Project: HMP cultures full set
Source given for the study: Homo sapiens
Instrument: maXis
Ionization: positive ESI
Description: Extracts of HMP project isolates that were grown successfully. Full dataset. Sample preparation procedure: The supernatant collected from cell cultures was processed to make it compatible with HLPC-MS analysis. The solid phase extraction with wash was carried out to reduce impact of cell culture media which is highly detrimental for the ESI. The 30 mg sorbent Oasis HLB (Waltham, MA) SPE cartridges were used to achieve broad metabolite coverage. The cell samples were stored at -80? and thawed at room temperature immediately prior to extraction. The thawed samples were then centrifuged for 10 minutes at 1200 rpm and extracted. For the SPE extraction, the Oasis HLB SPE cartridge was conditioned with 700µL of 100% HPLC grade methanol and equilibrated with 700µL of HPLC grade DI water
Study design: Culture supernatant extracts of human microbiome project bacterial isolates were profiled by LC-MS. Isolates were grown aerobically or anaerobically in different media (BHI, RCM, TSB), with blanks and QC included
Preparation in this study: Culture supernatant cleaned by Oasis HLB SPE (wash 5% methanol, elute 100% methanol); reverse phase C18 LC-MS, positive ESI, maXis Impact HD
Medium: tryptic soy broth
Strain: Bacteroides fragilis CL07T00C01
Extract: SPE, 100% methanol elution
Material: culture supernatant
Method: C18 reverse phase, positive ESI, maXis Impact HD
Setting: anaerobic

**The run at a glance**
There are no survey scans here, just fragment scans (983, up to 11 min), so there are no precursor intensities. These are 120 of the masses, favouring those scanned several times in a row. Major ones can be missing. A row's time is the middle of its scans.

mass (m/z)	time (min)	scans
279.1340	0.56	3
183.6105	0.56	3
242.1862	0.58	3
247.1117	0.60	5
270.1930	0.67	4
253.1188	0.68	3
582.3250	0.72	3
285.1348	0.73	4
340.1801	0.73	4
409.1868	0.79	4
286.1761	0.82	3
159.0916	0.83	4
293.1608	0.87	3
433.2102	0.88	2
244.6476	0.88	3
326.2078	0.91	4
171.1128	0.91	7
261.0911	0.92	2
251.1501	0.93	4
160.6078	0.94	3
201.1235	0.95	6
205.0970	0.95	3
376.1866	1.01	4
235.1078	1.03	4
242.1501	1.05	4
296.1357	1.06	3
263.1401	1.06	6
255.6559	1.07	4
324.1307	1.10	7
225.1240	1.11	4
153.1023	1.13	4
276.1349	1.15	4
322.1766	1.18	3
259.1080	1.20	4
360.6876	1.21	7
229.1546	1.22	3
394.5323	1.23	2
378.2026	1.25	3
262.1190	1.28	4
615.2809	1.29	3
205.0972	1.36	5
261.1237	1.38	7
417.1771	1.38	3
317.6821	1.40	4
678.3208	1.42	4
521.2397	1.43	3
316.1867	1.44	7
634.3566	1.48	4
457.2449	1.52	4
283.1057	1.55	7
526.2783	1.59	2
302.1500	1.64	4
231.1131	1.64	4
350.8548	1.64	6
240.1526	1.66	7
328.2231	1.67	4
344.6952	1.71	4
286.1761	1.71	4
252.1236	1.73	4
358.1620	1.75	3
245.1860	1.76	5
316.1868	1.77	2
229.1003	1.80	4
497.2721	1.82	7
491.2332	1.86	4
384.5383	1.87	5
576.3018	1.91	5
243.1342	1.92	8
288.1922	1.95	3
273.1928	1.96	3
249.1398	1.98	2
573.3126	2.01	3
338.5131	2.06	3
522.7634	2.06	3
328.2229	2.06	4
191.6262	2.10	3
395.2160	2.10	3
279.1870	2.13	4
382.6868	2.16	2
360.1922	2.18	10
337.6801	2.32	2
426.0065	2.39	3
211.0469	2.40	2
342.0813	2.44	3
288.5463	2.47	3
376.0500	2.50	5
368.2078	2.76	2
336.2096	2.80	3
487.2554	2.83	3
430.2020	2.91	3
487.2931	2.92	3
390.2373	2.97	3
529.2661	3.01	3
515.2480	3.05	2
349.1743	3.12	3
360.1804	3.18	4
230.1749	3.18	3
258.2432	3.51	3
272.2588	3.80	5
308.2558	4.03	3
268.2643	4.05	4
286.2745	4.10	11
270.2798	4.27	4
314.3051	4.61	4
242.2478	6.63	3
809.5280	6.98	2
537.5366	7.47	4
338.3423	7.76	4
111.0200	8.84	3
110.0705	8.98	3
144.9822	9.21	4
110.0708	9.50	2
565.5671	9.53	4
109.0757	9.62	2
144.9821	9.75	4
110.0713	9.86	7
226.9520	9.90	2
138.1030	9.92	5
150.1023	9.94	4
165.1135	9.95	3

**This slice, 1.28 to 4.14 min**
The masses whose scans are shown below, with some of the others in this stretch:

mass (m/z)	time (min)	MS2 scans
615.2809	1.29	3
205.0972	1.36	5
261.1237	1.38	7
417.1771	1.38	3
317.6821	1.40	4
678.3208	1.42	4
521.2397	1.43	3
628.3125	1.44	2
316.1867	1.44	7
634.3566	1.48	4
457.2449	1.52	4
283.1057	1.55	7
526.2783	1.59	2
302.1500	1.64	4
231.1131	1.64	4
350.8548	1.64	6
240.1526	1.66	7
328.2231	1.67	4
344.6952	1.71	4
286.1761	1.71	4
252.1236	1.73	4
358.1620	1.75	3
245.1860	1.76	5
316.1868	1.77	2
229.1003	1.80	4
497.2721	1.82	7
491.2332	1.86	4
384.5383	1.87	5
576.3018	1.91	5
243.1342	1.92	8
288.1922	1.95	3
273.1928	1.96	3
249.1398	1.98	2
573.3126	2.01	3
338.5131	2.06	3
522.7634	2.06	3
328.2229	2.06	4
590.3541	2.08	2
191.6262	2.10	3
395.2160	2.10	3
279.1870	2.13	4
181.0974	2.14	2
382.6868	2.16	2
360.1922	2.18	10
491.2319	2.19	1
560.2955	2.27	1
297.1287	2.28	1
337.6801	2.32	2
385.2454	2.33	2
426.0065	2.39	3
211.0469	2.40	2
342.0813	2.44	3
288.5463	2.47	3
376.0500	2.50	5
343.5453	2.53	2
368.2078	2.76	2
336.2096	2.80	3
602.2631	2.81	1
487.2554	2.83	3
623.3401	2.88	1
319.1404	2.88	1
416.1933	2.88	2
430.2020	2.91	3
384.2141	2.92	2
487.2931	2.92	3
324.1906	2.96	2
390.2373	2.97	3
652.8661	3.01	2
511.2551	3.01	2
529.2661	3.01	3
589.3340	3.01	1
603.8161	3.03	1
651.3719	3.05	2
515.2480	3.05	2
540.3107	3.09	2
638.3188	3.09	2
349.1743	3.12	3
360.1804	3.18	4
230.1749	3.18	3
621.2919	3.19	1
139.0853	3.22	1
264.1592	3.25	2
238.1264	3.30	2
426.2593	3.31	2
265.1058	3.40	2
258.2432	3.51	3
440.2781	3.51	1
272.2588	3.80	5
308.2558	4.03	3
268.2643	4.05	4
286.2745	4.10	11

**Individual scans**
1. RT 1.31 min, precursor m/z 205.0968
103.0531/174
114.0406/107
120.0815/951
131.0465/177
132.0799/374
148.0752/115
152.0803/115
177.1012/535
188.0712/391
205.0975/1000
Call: Composition C11H13N2O2+; not identified further.
Peaks: 103.0531 C8H7+; 120.0815 C8H10N+; 132.0799 C9H10N+; 148.0752 C9H10NO+; 177.1012 C10H13N2O+; 188.0712 C11H10NO2+; 205.0975 precursor

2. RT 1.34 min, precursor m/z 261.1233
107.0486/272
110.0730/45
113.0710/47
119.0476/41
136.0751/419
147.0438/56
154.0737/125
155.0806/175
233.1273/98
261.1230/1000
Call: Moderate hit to cyclo(tyrosyl-prolyl), O=C1C(Cc2ccc(O)cc2)N=C(O)C2CCCN12; C14H16N2O3 as [M+H]+. The formula is firmer than the structure.
Peaks: 107.0486 C7H7O+; 113.0710 C5H9N2O+; 119.0476 C8H7O+; 136.0751 C8H10NO+; 147.0438 C9H7O2+; 154.0737 C7H10N2O2+•; 155.0806 C7H11N2O2+; 233.1273 C13H17N2O2+; 261.1230 precursor

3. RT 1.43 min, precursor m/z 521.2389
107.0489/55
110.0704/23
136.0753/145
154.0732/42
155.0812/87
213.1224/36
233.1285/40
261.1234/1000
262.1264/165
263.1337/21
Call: Elutes with scan 2, and the two masses fit one molecule, C14H16N2O3, as [M+H]+ there and [2M+H]+ here. The ion is then C28H33N4O6+.
Peaks: 107.0489 C7H7O+; 136.0753 C8H10NO+; 155.0812 C7H11N2O2+; 261.1234 C14H17N2O3+

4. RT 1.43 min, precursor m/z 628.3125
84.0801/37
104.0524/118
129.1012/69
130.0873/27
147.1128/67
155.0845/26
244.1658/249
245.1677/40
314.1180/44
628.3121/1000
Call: Likely formula C27H45N7O8S ([M+H]+, ion C27H46N7O8S+).
Peaks: 84.0801 C5H10N+; 104.0524 C4H10NS+; 129.1012 C6H13N2O+; 147.1128 C6H15N2O2+; 155.0845 C12H11+; 244.1658 C11H22N3O3+; 628.3121 precursor
Ranked candidates for C27H45N7O8S [M+H]+: CSCCC(NC(=O)C(C)NC(=O)C1CCC(=O)N1)C(=O)NC(C)C(=O)N1CCCC1C(=O)NC(CCCCN)C(=O)O (in silico): 20%; not listed: 80%

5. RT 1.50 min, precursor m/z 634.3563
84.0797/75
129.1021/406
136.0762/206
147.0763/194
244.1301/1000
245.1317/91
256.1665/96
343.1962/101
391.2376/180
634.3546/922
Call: Likely formula C30H47N7O8 ([M+H]+, ion C30H48N7O8+). Class: Carboxylic acids and derivatives.
Peaks: 84.0797 C5H10N+; 129.1021 C6H13N2O+; 136.0762 C8H10NO+; 147.0763 C5H11N2O3+; 343.1962 C15H27N4O5+; 391.2376 C25H31N2O2+; 634.3546 precursor
Ranked candidates for C30H47N7O8 [M+H]+: CC(C)C(NC(=O)C(CCCCN)NC(=O)C(N)Cc1ccc(O)cc1)C(=O)N1CCCC1C(=O)NC(CCC(N)=O)C(=O)O (in silico): 21%; CC(C)C(NC(=O)C(Cc1ccc(O)cc1)NC(=O)C(N)CCCCN)C(=O)N1CCCC1C(=O)NC(CCC(N)=O)C(=O)O (in silico): 4%; not listed: 75%

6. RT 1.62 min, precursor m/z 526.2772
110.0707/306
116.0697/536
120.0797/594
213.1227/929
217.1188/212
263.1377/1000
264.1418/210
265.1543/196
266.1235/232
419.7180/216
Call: By mass alone: 116.0697 C5H10NO2+. Formula: undetermined. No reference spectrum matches.

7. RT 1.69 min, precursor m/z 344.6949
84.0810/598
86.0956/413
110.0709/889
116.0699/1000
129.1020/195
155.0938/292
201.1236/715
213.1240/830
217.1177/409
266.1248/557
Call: By mass alone: 116.0699 C5H10NO2+, 86.0956 C5H12N+, 84.0810 C5H10N+. Possible markers: 86.0956 (leucine or isoleucine immonium), 84.0810 (lysine or pipecolate immonium). Formula: undetermined. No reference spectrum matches.

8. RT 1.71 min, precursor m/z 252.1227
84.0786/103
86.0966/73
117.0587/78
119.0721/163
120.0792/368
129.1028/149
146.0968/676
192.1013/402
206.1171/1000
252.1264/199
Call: Likely formula C13H17NO4 ([M+H]+, ion C13H18NO4+). Class: Carboxylic acids and derivatives.
Peaks: 86.0966 C5H12N+; 119.0721 C8H9N+•; 120.0792 C8H10N+; 146.0968 C10H12N+; 192.1013 C11H14NO2+; 206.1171 C12H16NO2+
Ranked candidates for C13H17NO4 [M+H]+: COC(=O)C(C)NC(Cc1ccccc1)C(=O)O (in silico): 10%; 1-methyl hydrogen 3-phenyl-2(s),2'(s)-iminodipropionate, COC(=O)C(Cc1ccccc1)NC(C)C(=O)O: 8%; CC(CC(=O)O)NC(Cc1ccccc1)C(=O)O (in silico): 4%; not listed: 78%

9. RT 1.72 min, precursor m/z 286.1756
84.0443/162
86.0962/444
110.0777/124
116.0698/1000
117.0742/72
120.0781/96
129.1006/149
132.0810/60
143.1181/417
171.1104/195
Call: Likely formula C13H23N3O4 ([M+H]+, ion C13H24N3O4+).
Peaks: 84.0443 C4H6NO+; 86.0962 C5H12N+; 116.0698 C5H10NO2+; 132.0810 C9H10N+; 143.1181 C7H15N2O+
Ranked candidates for C13H23N3O4 [M+H]+: Gly-Leu-Pro, CC(C)CC(NC(=O)CN)C(=O)N1CCCC1C(=O)O: 26%; Gly-Ile-Pro, CCC(C)C(NC(=O)CN)C(=O)N1CCCC1C(=O)O: 11%; CC(C)CC(N)C(=O)NCC(=O)N1CCCC1C(=O)O: 5%; not listed: 58%

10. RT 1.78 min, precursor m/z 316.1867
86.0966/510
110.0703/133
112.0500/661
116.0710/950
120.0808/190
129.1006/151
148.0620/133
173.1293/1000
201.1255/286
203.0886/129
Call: Tentative composition C14H26N3O5+.
Peaks: 86.0966 C5H12N+; 110.0703 C5H8N3+; 112.0500 C4H6N3O+; 116.0710 C5H10NO2+; 120.0808 C8H10N+; 129.1006 C6H13N2O+; 148.0620 C8H8N2O+•; 173.1293 C8H17N2O2+; 201.1255 C12H15N3+•
Ranked candidates for C14H25N3O5 [M+H]+: Thr-Val-Pro, CC(C)C(NC(=O)C(N)C(C)O)C(=O)N1CCCC1C(=O)O: 14%; Ser-Leu-Pro, CC(C)CC(NC(=O)C(N)CO)C(=O)N1CCCC1C(=O)O: 12%; Ser-Ile-Pro, CCC(C)C(NC(=O)C(N)CO)C(=O)N1CCCC1C(=O)O: 11%; Leu-Ser-Pro, CC(C)CC(N)C(=O)NC(CO)C(=O)N1CCCC1C(=O)O: 9%; Ile-Ser-Pro, CCC(C)C(N)C(=O)NC(CO)C(=O)N1CCCC1C(=O)O: 7%; not listed: 47%

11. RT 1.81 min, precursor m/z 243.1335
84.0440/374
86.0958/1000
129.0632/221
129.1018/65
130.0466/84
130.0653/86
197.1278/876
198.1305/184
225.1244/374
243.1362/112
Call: Likely formula C11H18N2O4 ([M+H]+, ion C11H19N2O4+).
Peaks: 84.0440 C4H6NO+; 86.0958 C5H12N+; 129.1018 C6H13N2O+; 197.1278 C10H17N2O2+; 225.1244 C11H17N2O3+
Ranked candidates for C11H18N2O4 [M+H]+: 3-(5-butan-2-yl-3,6-dioxopiperazin-2-yl)propanoic acid, CCC(C)C1NC(=O)C(CCC(=O)O)NC1=O: 7%; PyroglutamylIsoleucine, CCC(C)C(NC(=O)C1CCC(=O)N1)C(=O)O: 6%; Pyroglutamylleucine, CC(C)CC(NC(=O)C1CCC(=O)N1)C(=O)O: 5%; not listed: 82%

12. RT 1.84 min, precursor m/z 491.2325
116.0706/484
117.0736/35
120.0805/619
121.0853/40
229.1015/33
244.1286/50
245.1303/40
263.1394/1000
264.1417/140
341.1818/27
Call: Composition C24H35N4O5S+; not identified further. Class: Polypeptides.
Peaks: 116.0706 C5H10NO2+; 120.0805 C8H10N+; 244.1286 C10H18N3O4+; 263.1394 C14H19N2O3+

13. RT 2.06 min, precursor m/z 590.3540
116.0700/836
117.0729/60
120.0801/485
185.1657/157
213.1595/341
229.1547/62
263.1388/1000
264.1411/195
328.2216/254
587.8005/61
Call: By mass alone: 120.0801 C8H10N+, 116.0700 C5H10NO2+. Possible markers: 120.0801 (phenylalanine immonium). Formula: undetermined. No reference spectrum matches.

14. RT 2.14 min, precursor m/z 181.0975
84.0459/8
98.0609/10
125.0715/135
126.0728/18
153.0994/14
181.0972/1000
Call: Composition C9H13N2O2+; not identified further.
Peaks: 98.0609 C5H8NO+; 125.0715 C6H9N2O+; 181.0972 precursor

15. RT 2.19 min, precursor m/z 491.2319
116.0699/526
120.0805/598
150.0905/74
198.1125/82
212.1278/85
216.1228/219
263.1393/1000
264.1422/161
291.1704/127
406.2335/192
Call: Likely formula C24H34N4O5S ([M+H]+, ion C24H35N4O5S+). Class: Polypeptides.
Peaks: 116.0699 C5H10NO2+; 120.0805 C8H10N+; 150.0905 C9H12NO+; 198.1125 C10H16NO3+; 212.1278 C11H18NO3+; 216.1228 C10H18NO4+; 263.1393 C14H19N2O3+; 291.1704 C16H23N2O3+; 406.2335 C21H32N3O5+
Ranked candidates for C24H34N4O5S [M+H]+: CSCCC(NC(=O)C1CCCN1)C(=O)NC(Cc1ccccc1)C(=O)N1CCCC1C(=O)O (in silico): 15%; not listed: 85%

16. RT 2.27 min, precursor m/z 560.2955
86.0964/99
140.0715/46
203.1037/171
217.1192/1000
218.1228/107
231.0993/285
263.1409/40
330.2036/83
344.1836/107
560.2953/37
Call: Likely formula C24H41N5O10 ([M+H]+, ion C24H42N5O10+).
Peaks: 86.0964 C5H12N+; 203.1037 C11H13N3O+•; 217.1192 C9H17N2O4+; 344.1836 C17H28O7+•; 560.2953 precursor
Ranked candidates for C24H41N5O10 [M+H]+: CCC(C)C(NC(=O)C(CCC(=O)O)NC(=O)C(N)C(C)O)C(=O)N1CCCC1C(=O)NC(C(=O)O)C(C)O (in silico): 12%; CC(C)CC(NC(=O)C(CCC(=O)O)NC(=O)C(N)C(C)O)C(=O)N1CCCC1C(=O)NC(C(=O)O)C(C)O (in silico): 7%; not listed: 81%

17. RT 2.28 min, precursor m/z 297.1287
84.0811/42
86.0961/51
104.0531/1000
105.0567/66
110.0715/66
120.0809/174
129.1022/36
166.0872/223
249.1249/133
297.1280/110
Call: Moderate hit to H-Met-Phe-OH, CSCCC(N)C(=O)NC(Cc1ccccc1)C(=O)O; C14H20N2O3S as [M+H]+. The formula is firmer than the structure.
Peaks: 84.0811 C5H10N+; 86.0961 C5H12N+; 104.0531 C4H10NS+; 120.0809 C8H10N+; 297.1280 precursor

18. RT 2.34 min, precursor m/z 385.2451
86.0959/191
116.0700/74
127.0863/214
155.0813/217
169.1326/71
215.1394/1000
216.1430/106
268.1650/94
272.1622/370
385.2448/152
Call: Likely formula C18H32N4O5 ([M+H]+, ion C18H33N4O5+).
Peaks: 86.0959 C5H12N+; 116.0700 C5H10NO2+; 127.0863 C6H11N2O+; 155.0813 C7H11N2O2+; 169.1326 C9H17N2O+; 215.1394 C10H19N2O3+; 268.1650 C13H22N3O3+; 385.2448 precursor
Ranked candidates for C18H32N4O5 [M+H]+: CCC(C)C(N)C(=O)NCC(=O)N1CCCC1C(=O)NC(C(=O)O)C(C)C (in silico): 11%; CC(C)CC(N)C(=O)NCC(=O)N1CCCC1C(=O)NC(C(=O)O)C(C)C (in silico): 11%; not listed: 78%

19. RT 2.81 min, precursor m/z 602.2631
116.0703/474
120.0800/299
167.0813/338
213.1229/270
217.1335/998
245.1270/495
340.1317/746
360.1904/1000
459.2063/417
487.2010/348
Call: Likely formula C29H39N5O7S ([M+H]+, ion C29H40N5O7S+).
Peaks: 116.0703 C5H10NO2+; 120.0800 C8H10N+; 167.0813 C8H11N2O2+; 213.1229 C10H17N2O3+; 217.1335 C13H17N2O+; 245.1270 C14H17N2O2+; 340.1317 C15H22N3O4S+; 487.2010 C24H31N4O5S+
Ranked candidates for C29H39N5O7S [M+H]+: CSCCC(NC(=O)C1CCC(=O)N1)C(=O)N1CCCC1C(=O)NC(Cc1ccccc1)C(=O)N1CCCC1C(=O)O (in silico): 22%; not listed: 78%

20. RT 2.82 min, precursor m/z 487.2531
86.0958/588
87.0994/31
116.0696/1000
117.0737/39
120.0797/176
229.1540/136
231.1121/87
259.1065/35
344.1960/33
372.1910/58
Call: Likely formula C25H34N4O6 ([M+H]+, ion C25H35N4O6+).
Peaks: 86.0958 C5H12N+; 116.0696 C5H10NO2+; 120.0797 C8H10N+; 229.1540 C11H21N2O3+; 231.1121 C13H15N2O2+; 372.1910 C20H26N3O4+
Ranked candidates for C25H34N4O6 [M+H]+: CC(C)CC(NC(=O)C(Cc1ccccc1)NC(=O)C1CCC(=O)N1)C(=O)N1CCCC1C(=O)O (in silico): 9%; CCC(C)C(NC(=O)C(Cc1ccccc1)NC(=O)C1CCC(=O)N1)C(=O)N1CCCC1C(=O)O (in silico): 5%; not listed: 86%

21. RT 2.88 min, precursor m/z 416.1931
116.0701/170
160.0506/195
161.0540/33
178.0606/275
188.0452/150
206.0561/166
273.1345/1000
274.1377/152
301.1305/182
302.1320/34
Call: Likely formula C20H25N5O5 ([M+H]+, ion C20H26N5O5+).
Peaks: 116.0701 C5H10NO2+; 160.0506 C8H6N3O+; 178.0606 C8H8N3O2+; 188.0452 C9H6N3O2+; 206.0561 C9H8N3O3+; 273.1345 C14H17N4O2+

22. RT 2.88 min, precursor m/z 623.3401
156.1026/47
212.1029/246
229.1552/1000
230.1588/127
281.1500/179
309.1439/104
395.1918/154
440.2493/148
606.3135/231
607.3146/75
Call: Likely formula C29H46N6O9 ([M+H]+, ion C29H47N6O9+).
Peaks: 156.1026 C8H14NO2+; 212.1029 C9H14N3O3+; 229.1552 C11H21N2O3+; 395.1918 C18H27N4O6+; 440.2493 C20H34N5O6+; 606.3135 C29H44N5O9+

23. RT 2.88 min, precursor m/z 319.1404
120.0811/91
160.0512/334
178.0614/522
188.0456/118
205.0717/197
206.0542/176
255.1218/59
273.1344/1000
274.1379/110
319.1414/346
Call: Likely formula C15H18N4O4 ([M+H]+, ion C15H19N4O4+).
Peaks: 120.0811 C8H10N+; 178.0614 C8H8N3O2+; 188.0456 C9H6N3O2+; 205.0717 C9H9N4O2+; 206.0542 C9H8N3O3+; 255.1218 C14H15N4O+; 273.1344 C14H17N4O2+; 319.1414 precursor

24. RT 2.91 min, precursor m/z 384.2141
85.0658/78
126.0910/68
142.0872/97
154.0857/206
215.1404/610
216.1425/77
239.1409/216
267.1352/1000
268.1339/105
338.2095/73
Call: Likely formula C18H29N3O6 ([M+H]+, ion C18H30N3O6+).
Peaks: 85.0658 C5H9O+; 126.0910 C7H12NO+; 154.0857 C8H12NO2+; 215.1404 C13H17N3+•; 268.1339 C17H18NO2+

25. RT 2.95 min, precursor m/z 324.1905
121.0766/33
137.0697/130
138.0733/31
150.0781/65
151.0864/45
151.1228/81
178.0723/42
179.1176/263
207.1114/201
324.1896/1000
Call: Likely formula C16H25N3O4 ([M+H]+, ion C16H26N3O4+).
Peaks: 121.0766 C7H9N2+; 137.0697 C7H9N2O+; 150.0781 C8H10N2O+•; 151.0864 C8H11N2O+; 151.1228 C9H15N2+; 178.0723 C9H10N2O2+•; 179.1176 C10H15N2O+; 207.1114 C11H15N2O2+; 324.1896 precursor

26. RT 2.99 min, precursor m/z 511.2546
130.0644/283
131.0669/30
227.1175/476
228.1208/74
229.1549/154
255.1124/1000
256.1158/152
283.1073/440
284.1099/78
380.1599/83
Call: Likely formula C27H34N4O6 ([M+H]+, ion C27H35N4O6+).
Peaks: 130.0644 C9H8N+; 227.1175 C14H15N2O+; 229.1549 C11H21N2O3+; 255.1124 C15H15N2O2+; 283.1073 C16H15N2O3+; 380.1599 C21H22N3O4+

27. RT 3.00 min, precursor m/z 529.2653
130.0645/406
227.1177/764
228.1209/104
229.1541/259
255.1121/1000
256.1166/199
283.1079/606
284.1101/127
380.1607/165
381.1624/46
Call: Composition C27H37N4O7+; not identified further. Another ion of the same compound would help confirm this.
Peaks: 130.0645 C9H8N+; 227.1177 C14H15N2O+; 229.1541 C11H21N2O3+; 255.1121 C15H15N2O2+; 283.1079 C16H15N2O3+

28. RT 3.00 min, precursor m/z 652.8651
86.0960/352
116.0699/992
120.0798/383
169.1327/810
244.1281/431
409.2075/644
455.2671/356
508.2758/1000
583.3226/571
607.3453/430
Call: By mass alone: 116.0699 C5H10NO2+, 86.0960 C5H12N+. Possible markers: 86.0960 (leucine or isoleucine immonium). Formula: undetermined. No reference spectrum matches.

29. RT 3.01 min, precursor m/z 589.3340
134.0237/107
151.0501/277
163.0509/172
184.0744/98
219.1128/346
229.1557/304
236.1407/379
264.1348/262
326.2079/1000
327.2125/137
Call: Likely formula C29H44N6O7 ([M+H]+, ion C29H45N6O7+).
Peaks: 134.0237 C7H4NO2+; 151.0501 C7H7N2O2+; 163.0509 C8H7N2O2+; 219.1128 C12H15N2O2+; 229.1557 C11H21N2O3+; 236.1407 C14H20O3+•

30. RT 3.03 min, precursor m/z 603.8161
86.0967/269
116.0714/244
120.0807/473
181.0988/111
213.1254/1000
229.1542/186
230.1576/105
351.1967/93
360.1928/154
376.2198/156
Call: By mass alone: 120.0807 C8H10N+, 116.0714 C5H10NO2+, 86.0967 C5H12N+. Possible markers: 120.0807 (phenylalanine immonium), 86.0967 (leucine or isoleucine immonium). Formula: undetermined. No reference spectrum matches.

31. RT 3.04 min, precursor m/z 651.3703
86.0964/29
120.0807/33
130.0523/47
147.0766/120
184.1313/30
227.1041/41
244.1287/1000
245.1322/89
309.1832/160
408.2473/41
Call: Likely formula C31H50N6O9 ([M+H]+, ion C31H51N6O9+).
Peaks: 147.0766 C5H11N2O3+; 227.1041 C11H11N6+; 244.1287 C10H18N3O4+

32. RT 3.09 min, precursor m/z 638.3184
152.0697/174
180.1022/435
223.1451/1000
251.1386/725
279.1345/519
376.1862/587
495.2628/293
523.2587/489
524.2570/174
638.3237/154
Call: Likely formula C33H43N5O8 ([M+H]+, ion C33H44N5O8+).
Peaks: 152.0697 C8H10NO2+; 180.1022 C10H14NO2+; 223.1451 C12H19N2O2+; 251.1386 C13H19N2O3+; 279.1345 C14H19N2O4+; 376.1862 C19H26N3O5+; 495.2628 C32H35N2O3+; 524.2570 C32H34N3O4+; 638.3237 precursor

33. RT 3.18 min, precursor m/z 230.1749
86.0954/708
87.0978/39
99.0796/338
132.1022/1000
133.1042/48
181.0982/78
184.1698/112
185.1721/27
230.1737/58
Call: Likely formula C12H23NO3 ([M+H]+, ion C12H24NO3+). Class: Carboxylic acids and derivatives.
Peaks: 86.0954 C5H12N+; 99.0796 C6H11O+; 132.1022 C6H14NO2+; 184.1698 C11H22NO+; 230.1737 precursor

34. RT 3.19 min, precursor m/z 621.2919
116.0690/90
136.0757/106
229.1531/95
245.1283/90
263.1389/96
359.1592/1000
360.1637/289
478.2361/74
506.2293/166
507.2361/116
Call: Likely formula C33H40N4O8 ([M+H]+, ion C33H41N4O8+). This scan alone may not settle the call.
Peaks: 136.0757 C8H10NO+; 229.1531 C11H21N2O3+; 245.1283 C14H17N2O2+; 263.1389 C14H19N2O3+; 359.1592 C19H23N2O5+; 478.2361 C32H32NO3+; 506.2293 C28H32N3O6+

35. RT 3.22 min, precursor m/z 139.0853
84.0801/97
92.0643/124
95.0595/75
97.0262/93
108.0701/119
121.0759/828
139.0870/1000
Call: Tentative composition C7H11N2O+. This scan alone may not settle the call.
Peaks: 84.0801 C5H10N+; 95.0595 C5H7N2+; 121.0759 C7H9N2+; 139.0870 precursor
Ranked candidates for C7H10N2O [M+H]+: 3-(2-methyl-1H-imidazol-5-yl)prop-2-en-1-ol, Cc1ncc(C=CCO)[nH]1: 11%; 1-hydroxy-N,3-dimethylpyridin-2-imine, CN=c1c(C)cccn1O: 5%; 1-hydroxy-2,6-dimethylpyridin-4-imine, Cc1cc(=N)cc(C)n1O: 4%; not listed: 80%

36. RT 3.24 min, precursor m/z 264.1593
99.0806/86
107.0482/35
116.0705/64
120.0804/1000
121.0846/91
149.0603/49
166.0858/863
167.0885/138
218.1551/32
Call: Phe-C6:0, C15H21NO3, [M+H]+, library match (level 2). SMILES CCCCCC(=O)NC(Cc1ccccc1)C(=O)O.
Peaks: 99.0806 C6H11O+ from *C(=O)CCCCC; 120.0804 C8H10N+ phenylalanine immonium; 149.0603 C9H9O2+ from *C(Cc1ccccc1)C(=O)O; 166.0858 C9H12NO2+ from *NC(Cc1ccccc1)C(=O)O

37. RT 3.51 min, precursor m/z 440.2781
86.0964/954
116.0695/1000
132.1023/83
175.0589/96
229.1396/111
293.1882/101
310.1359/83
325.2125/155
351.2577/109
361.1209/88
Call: Tentatively the lipid LPC 12:0 (C20H42NO7P, [M+H]+). This scan alone may not settle the call.
Peaks: 86.0964 C5H12N+; 116.0695 C5H10NO2+; 132.1023 C6H14NO2+; 293.1882 C14H30O4P+; 325.2125 C15H34O5P+

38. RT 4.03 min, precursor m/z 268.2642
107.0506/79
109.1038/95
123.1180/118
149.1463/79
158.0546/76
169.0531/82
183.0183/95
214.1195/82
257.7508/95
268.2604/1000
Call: Tentative composition C17H34NO+.

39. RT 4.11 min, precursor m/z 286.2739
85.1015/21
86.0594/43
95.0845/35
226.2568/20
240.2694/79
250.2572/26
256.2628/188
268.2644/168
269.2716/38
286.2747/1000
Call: Likely formula C17H35NO2 ([M+H]+, ion C17H36NO2+).
Peaks: 85.1015 C6H13+; 86.0594 C4H8NO+; 95.0845 C7H11+; 240.2694 C16H34N+; 256.2628 C16H34NO+; 268.2644 C17H34NO+; 286.2747 precursor
Ranked candidates for C17H35NO2 [M+H]+: 3-dehydro-15-methylhexadecasphinganine, CC(C)CCCCCCCCCCCC(=O)C(N)CO: 15%; 2-amino-1-hydroxyheptadecan-3-one, CCCCCCCCCCCCCCC(=O)C(N)CO: 7%; not listed: 78%

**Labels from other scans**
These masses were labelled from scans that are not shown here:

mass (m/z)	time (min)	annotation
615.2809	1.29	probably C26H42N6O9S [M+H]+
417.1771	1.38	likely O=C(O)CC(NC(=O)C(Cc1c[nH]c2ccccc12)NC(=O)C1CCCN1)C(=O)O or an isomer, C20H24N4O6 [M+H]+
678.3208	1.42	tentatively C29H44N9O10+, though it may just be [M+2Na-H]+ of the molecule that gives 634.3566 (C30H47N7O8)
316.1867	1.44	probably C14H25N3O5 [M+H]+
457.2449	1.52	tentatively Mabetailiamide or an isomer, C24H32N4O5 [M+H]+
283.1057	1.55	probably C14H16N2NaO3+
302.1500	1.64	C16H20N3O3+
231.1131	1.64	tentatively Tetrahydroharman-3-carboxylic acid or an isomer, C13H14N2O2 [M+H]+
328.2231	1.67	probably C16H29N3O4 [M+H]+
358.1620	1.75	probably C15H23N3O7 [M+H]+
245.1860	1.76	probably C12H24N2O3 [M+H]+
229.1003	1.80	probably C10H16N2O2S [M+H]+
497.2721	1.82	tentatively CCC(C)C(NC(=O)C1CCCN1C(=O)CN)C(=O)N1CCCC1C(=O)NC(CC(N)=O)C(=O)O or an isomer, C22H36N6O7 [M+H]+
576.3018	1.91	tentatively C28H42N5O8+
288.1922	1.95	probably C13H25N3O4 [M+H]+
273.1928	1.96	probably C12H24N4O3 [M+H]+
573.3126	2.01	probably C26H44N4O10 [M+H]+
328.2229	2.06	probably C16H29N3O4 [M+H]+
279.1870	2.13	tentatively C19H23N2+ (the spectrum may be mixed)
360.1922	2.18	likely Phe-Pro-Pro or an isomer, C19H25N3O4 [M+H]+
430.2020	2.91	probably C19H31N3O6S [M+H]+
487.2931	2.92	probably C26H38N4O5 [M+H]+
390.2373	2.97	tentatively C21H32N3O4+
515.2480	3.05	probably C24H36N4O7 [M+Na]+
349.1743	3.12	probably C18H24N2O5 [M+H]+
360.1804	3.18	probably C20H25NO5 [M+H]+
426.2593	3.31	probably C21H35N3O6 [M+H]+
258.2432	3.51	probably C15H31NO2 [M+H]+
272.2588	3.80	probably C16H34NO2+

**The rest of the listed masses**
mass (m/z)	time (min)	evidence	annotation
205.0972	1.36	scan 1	C11H13N2O2+
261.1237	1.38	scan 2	tentatively cyclo(tyrosyl-prolyl) or an isomer, C14H16N2O3 [M+H]+
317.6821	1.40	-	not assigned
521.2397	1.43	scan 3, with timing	probably [2M+H]+ of the molecule that gives 261.1237 (tentatively cyclo(tyrosyl-prolyl) or an isomer)
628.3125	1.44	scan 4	probably C27H45N7O8S [M+H]+
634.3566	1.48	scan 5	probably C30H47N7O8 [M+H]+
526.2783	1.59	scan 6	not assigned
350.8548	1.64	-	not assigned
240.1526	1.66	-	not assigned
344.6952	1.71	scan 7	not assigned
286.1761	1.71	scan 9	probably C13H23N3O4 [M+H]+
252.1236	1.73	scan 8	probably C13H17NO4 [M+H]+
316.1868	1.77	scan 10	tentatively C14H26N3O5+
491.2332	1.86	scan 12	C24H35N4O5S+
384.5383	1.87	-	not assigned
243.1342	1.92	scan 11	probably C11H18N2O4 [M+H]+
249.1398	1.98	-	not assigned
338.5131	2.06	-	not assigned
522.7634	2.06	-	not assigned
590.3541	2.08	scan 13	not assigned
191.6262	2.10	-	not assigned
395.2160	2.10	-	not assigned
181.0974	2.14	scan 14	C9H13N2O2+
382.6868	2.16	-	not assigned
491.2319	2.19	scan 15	probably C24H34N4O5S [M+H]+
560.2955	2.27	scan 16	probably C24H41N5O10 [M+H]+
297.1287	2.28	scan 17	tentatively H-Met-Phe-OH or an isomer, C14H20N2O3S [M+H]+
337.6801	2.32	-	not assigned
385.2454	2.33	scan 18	probably C18H32N4O5 [M+H]+
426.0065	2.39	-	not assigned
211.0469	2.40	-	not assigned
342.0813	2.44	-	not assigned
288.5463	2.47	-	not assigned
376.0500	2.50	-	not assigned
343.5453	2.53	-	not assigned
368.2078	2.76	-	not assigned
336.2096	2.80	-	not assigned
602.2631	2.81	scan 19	probably C29H39N5O7S [M+H]+
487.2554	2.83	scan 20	probably C25H34N4O6 [M+H]+
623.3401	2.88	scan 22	probably C29H46N6O9 [M+H]+
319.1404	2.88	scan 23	probably C15H18N4O4 [M+H]+
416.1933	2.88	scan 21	probably C20H25N5O5 [M+H]+
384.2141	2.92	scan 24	probably C18H29N3O6 [M+H]+
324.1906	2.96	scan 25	probably C16H25N3O4 [M+H]+
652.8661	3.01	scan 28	not assigned
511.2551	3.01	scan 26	probably C27H34N4O6 [M+H]+
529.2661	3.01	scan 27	probably C27H37N4O7+
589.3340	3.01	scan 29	probably C29H44N6O7 [M+H]+
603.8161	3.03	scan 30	not assigned
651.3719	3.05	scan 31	probably C31H50N6O9 [M+H]+
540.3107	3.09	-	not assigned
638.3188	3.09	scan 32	probably C33H43N5O8 [M+H]+
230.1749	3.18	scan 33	probably C12H23NO3 [M+H]+
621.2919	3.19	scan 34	probably C33H40N4O8 [M+H]+
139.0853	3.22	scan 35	tentatively C7H11N2O+
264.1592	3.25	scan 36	putatively Phe-C6:0, C15H21NO3 [M+H]+
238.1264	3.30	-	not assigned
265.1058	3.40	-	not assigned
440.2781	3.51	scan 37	tentatively LPC 12:0, C20H42NO7P [M+H]+, often an added standard
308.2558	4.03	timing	probably [M+Na]+ of the molecule that gives 286.2745 (C17H35NO2)
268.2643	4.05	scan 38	tentatively C17H34NO+
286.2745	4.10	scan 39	probably C17H35NO2 [M+H]+

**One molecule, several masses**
- At 1.38 min, 2 masses probably come from one molecule, tentatively cyclo(tyrosyl-prolyl) or an isomer (C14H16N2O3): 261.1237 [M+H]+ and 521.2397 [2M+H]+.
- At 4.10 min, 2 masses probably come from one molecule, C17H35NO2: 286.2745 [M+H]+ and 308.2558 [M+Na]+.